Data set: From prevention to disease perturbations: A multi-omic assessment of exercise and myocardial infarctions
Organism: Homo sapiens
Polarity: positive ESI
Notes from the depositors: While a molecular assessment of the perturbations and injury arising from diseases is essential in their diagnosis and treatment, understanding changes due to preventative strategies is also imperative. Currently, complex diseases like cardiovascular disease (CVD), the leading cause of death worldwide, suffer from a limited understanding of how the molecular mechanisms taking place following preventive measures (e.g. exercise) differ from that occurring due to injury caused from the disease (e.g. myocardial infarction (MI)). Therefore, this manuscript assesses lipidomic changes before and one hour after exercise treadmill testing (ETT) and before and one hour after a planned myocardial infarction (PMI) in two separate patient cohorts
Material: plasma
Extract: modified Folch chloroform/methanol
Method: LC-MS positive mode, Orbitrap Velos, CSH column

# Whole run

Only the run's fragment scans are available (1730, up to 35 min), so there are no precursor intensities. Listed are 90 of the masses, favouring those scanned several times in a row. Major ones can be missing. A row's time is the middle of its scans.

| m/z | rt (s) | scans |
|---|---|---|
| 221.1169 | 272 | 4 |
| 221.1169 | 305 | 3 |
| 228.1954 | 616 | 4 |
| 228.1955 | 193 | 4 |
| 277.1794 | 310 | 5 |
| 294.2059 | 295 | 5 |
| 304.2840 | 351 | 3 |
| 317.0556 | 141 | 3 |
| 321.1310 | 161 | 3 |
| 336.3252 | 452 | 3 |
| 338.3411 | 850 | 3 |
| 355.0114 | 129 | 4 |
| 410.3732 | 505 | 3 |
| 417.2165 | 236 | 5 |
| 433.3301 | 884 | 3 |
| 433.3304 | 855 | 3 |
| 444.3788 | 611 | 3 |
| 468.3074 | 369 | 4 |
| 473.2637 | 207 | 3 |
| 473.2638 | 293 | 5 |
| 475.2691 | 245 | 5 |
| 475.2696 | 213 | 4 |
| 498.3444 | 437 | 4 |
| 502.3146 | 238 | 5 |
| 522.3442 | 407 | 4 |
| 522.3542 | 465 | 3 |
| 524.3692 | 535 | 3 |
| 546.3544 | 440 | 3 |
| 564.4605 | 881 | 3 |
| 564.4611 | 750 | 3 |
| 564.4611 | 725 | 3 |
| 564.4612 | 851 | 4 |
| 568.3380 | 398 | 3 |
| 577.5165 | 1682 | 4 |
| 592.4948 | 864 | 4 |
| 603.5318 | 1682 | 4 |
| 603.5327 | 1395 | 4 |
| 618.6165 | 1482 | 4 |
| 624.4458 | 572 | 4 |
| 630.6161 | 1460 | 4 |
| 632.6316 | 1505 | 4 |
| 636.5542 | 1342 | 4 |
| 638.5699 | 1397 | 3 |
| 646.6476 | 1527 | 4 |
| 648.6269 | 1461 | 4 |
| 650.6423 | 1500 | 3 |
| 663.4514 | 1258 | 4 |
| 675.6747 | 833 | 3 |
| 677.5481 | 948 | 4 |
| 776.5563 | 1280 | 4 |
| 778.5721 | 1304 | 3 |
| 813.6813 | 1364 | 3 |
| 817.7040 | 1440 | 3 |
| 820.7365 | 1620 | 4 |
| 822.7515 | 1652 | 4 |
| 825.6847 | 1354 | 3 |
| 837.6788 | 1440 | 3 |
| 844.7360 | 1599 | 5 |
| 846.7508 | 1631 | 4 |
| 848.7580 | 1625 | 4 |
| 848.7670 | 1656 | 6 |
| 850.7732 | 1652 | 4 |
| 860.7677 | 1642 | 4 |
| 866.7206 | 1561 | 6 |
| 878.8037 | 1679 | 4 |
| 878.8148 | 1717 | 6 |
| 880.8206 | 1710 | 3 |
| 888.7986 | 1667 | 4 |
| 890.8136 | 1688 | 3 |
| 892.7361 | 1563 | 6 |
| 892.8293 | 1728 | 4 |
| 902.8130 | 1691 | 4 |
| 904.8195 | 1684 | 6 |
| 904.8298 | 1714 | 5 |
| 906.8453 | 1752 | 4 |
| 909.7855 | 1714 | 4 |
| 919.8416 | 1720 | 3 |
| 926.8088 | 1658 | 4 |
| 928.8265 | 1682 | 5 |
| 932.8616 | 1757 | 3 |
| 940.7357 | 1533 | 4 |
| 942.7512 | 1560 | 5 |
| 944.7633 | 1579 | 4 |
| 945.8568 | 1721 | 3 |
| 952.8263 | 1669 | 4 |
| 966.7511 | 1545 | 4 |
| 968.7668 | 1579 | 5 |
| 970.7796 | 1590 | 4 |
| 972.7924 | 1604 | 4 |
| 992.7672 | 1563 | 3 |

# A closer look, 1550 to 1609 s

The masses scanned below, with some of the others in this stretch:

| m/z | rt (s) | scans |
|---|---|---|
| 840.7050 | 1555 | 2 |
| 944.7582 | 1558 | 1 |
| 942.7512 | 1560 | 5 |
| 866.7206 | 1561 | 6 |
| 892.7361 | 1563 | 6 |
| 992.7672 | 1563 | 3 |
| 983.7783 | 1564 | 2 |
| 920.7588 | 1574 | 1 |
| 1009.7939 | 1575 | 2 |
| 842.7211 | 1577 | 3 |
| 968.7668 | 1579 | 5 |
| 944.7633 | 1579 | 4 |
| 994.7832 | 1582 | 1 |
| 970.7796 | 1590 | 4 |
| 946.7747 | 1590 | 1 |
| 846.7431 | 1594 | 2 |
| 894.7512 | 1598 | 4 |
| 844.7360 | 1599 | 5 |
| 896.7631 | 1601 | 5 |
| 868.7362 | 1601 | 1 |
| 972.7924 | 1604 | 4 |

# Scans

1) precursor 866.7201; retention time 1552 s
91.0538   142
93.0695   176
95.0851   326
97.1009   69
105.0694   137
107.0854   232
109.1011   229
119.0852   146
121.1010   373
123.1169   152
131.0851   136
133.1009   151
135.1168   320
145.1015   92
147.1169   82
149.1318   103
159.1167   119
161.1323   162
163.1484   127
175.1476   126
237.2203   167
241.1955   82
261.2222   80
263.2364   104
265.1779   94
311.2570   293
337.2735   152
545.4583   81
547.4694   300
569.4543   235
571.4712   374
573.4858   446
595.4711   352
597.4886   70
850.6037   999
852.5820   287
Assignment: Assigned ions: 573.4858 C37H65O4+, 571.4712 C37H63O4+, 121.1010 C9H13+. Lipid: TG 52:7 (C55H92O6, [M+NH4]+).

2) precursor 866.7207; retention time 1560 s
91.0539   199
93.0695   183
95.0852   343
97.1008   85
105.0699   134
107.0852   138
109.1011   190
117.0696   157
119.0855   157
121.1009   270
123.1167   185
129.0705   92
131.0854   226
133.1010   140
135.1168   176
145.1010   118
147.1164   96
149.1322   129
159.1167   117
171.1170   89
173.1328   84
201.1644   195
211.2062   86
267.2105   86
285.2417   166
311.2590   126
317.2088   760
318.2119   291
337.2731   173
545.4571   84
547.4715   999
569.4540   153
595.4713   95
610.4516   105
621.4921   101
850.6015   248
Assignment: Assigned product ions: 547.4715 C35H63O4+, 131.0854 C10H11+, 121.1009 C9H13+, 95.0852 C7H11+. Level 3: TG 52:7 | C55H92O6 | [M+NH4]+.

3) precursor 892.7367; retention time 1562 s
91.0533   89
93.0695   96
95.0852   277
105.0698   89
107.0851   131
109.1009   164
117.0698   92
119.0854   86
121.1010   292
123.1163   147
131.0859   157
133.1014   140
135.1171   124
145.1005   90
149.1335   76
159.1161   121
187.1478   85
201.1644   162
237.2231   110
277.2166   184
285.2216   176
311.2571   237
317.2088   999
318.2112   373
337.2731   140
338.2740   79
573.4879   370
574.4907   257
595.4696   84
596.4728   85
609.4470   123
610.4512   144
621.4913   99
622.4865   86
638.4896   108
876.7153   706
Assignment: Fragments: 573.4879 C37H65O4+, 311.2571 C19H35O3+, 121.1010 C9H13+, 95.0852 C7H11+. [M+NH4]+ of TG 54:8, C57H94O6 (rule-based lipid annotation). Only the total of carbons and double bonds is known.

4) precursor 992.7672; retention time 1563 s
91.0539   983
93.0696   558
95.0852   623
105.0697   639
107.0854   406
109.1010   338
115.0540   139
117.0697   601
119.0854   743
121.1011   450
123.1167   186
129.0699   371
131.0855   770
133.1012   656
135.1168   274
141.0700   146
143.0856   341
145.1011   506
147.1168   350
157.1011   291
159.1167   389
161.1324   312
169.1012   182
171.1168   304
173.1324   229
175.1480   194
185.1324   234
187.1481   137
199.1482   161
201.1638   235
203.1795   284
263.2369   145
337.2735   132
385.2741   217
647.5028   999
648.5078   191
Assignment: Assigned product ions: 647.5028 C43H67O4+, 91.0539 C7H7+. Level 3: TG 62:14 | C65H98O6 | [M+NH4]+.

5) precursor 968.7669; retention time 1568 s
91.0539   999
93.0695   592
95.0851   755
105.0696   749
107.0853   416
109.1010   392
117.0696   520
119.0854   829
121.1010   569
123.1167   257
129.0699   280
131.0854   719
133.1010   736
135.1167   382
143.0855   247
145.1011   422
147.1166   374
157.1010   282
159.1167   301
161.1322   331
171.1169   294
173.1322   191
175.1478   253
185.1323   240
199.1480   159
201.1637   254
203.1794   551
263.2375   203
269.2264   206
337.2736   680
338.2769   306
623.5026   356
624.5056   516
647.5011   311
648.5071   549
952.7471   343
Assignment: Peaks explained: 119.0854 C9H11+, 95.0851 C7H11+, 91.0539 C7H7+. Lipid: TG 60:12 (C63H98O6, [M+NH4]+).

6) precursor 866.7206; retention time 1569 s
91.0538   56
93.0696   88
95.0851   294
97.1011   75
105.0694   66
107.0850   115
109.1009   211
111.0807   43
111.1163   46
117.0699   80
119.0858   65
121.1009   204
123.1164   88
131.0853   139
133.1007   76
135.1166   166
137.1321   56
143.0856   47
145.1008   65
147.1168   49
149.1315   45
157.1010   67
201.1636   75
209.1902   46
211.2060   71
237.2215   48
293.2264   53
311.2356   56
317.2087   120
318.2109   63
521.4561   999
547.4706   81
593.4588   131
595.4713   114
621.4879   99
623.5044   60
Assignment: Assigned ions: 521.4561 C33H61O4+, 95.0851 C7H11+. Level 3: TG 52:7 | C55H92O6 | [M+NH4]+. Sum composition; the individual chains are not resolved.

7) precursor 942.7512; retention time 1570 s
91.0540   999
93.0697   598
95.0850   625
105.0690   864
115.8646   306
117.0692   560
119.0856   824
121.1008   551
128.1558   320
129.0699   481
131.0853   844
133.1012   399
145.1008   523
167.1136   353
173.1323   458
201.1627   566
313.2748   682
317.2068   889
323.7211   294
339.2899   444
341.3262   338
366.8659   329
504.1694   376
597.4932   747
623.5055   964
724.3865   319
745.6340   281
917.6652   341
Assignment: Assigned ions: 105.0690 C8H9+, 91.0540 C7H7+. Ion formula C61H100NO6+; adduct and structure open. Class: Glycerolipids.

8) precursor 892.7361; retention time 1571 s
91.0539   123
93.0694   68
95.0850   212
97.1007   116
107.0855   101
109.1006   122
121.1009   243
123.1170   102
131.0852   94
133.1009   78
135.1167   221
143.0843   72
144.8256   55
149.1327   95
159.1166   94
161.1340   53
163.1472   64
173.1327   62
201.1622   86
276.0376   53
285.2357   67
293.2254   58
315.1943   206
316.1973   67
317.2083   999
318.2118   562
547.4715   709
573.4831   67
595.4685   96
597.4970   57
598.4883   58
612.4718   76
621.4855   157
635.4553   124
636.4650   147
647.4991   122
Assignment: Fragments: 547.4715 C35H63O4+, 135.1167 C10H15+, 121.1009 C9H13+, 95.0850 C7H11+. Level 3: TG 54:8 | C57H94O6 | [M+NH4]+. Sum composition; the individual chains are not resolved.

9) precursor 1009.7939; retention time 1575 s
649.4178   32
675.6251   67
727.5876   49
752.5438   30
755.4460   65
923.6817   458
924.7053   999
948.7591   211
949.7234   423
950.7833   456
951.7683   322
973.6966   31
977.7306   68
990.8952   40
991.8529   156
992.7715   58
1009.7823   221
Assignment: Tentative composition C65H105N2O6+. Another ion of the same compound would help confirm this.

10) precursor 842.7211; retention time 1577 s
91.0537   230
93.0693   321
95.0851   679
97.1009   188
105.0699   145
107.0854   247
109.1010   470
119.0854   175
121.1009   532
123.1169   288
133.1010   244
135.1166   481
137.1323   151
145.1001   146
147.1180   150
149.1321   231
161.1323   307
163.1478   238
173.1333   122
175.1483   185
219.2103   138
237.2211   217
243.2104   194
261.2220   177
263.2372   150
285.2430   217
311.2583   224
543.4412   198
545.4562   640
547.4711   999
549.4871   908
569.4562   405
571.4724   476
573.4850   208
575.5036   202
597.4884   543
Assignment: Fragments: 549.4871 C35H65O4+, 547.4711 C35H63O4+. [M+NH4]+ of TG 50:5, C53H92O6 (rule-based lipid annotation). Sum composition; the individual chains are not resolved.

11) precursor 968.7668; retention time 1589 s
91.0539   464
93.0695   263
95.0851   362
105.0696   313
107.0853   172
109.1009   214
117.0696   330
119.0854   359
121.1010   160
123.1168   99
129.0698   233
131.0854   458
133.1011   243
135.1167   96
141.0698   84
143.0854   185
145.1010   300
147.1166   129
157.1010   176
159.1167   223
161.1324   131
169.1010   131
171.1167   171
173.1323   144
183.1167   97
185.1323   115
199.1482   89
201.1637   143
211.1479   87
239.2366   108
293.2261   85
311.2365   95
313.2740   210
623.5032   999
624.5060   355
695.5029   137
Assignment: Fragments: 623.5032 C41H67O4+, 91.0539 C7H7+. [M+NH4]+ of TG 60:12, C63H98O6 (rule-based lipid annotation). Only the total of carbons and double bonds is known.

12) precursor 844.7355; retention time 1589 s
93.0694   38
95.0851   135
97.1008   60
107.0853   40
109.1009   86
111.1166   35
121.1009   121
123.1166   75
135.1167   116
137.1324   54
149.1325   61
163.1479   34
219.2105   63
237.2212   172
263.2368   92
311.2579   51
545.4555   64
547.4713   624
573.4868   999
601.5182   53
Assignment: Fragment formulas: 573.4868 C37H65O4+, 547.4713 C35H63O4+, 237.2212 C16H29O+, 135.1167 C10H15+, 121.1009 C9H13+, 95.0851 C7H11+. triacylglycerol; TG 50:4; C53H94O6; [M+NH4]+. Only the total of carbons and double bonds is known.

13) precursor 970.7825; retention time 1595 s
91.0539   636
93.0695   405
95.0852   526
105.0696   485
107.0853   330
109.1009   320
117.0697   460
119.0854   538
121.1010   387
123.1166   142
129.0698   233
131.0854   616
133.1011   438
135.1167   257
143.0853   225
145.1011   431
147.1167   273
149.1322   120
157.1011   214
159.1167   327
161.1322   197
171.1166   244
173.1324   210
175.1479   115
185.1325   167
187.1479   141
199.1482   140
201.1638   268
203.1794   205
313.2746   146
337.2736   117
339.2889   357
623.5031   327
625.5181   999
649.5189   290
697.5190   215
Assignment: Assigned product ions: 625.5181 C41H69O4+, 91.0539 C7H7+. Lipid: TG 60:11 (C63H100O6, [M+NH4]+).

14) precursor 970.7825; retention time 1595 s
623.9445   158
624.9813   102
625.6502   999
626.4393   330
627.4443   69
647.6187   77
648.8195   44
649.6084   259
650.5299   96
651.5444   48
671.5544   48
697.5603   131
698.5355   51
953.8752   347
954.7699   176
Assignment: Peaks explained: 626.4393 C38H60NO6+, 625.6502 C41H85O3+. Ion formula C63H104NO6+; adduct and structure open. Class: Glycerolipids.

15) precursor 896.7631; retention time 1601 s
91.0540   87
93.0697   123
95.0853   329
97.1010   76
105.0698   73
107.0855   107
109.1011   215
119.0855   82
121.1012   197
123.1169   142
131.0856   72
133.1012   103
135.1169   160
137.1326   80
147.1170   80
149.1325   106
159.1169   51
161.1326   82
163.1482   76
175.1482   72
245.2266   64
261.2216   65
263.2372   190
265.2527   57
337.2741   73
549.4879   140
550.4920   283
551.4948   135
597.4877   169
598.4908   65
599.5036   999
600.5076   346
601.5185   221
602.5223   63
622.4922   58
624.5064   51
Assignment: Assigned ions: 601.5185 C39H69O4+, 599.5036 C39H67O4+, 109.1011 C8H13+, 95.0853 C7H11+. Level 3: TG 54:6 | C57H98O6 | [M+NH4]+. Only the total of carbons and double bonds is known.

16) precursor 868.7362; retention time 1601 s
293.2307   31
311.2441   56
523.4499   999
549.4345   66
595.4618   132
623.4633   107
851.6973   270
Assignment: Ion C55H98NO6+, likely [M+NH4]+ of C55H94O6; structure open. Class: Glycerolipids.

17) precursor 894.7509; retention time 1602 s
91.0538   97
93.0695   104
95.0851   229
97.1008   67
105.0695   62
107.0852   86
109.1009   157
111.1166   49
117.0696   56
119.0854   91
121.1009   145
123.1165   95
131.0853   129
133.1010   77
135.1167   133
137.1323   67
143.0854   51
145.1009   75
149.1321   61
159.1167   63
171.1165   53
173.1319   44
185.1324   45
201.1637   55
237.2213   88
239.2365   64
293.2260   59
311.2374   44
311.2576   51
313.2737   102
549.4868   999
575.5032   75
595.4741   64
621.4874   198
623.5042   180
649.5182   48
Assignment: Assigned ions: 621.4874 C41H65O4+, 549.4868 C35H65O4+, 95.0851 C7H11+. Lipid: TG 54:7 (C57H96O6, [M+NH4]+). Only the total of carbons and double bonds is known.

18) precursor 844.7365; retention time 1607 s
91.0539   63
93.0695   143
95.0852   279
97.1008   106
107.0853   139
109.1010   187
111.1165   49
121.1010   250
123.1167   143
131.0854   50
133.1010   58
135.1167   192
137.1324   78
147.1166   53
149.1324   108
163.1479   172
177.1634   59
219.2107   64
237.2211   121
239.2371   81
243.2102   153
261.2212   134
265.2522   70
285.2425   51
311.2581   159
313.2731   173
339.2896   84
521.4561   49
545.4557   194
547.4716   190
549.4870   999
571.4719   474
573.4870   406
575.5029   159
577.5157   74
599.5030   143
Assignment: Peaks explained: 573.4870 C37H65O4+, 571.4719 C37H63O4+, 549.4870 C35H65O4+, 95.0852 C7H11+. triacylglycerol; TG 50:4; C53H94O6; [M+NH4]+.

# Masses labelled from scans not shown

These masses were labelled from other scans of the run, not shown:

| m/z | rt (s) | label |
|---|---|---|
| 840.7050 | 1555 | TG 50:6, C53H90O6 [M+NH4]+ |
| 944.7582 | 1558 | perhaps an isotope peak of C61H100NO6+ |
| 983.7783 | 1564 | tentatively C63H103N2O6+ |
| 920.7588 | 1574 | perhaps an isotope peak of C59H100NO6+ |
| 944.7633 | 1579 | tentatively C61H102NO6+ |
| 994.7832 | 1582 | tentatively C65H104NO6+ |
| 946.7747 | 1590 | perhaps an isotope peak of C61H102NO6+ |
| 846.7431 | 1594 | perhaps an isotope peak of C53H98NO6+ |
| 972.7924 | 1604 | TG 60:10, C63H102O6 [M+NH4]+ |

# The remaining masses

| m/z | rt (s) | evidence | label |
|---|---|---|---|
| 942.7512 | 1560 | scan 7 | C61H100NO6+ |
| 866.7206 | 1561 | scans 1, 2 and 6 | TG 52:7, C55H92O6 [M+NH4]+ |
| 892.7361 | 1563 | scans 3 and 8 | TG 54:8, C57H94O6 [M+NH4]+ |
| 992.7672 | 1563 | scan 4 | TG 62:14, C65H98O6 [M+NH4]+ |
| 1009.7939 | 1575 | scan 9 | tentatively C65H105N2O6+ |
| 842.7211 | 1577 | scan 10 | TG 50:5, C53H92O6 [M+NH4]+ |
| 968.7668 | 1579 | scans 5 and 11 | TG 60:12, C63H98O6 [M+NH4]+ |
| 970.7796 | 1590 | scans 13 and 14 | TG 60:11, C63H100O6 [M+NH4]+ |
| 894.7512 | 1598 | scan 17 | TG 54:7, C57H96O6 [M+NH4]+ |
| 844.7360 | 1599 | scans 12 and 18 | TG 50:4, C53H94O6 [M+NH4]+ |
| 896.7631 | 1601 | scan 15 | TG 54:6, C57H98O6 [M+NH4]+ |
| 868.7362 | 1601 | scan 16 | probably C55H94O6 [M+NH4]+ |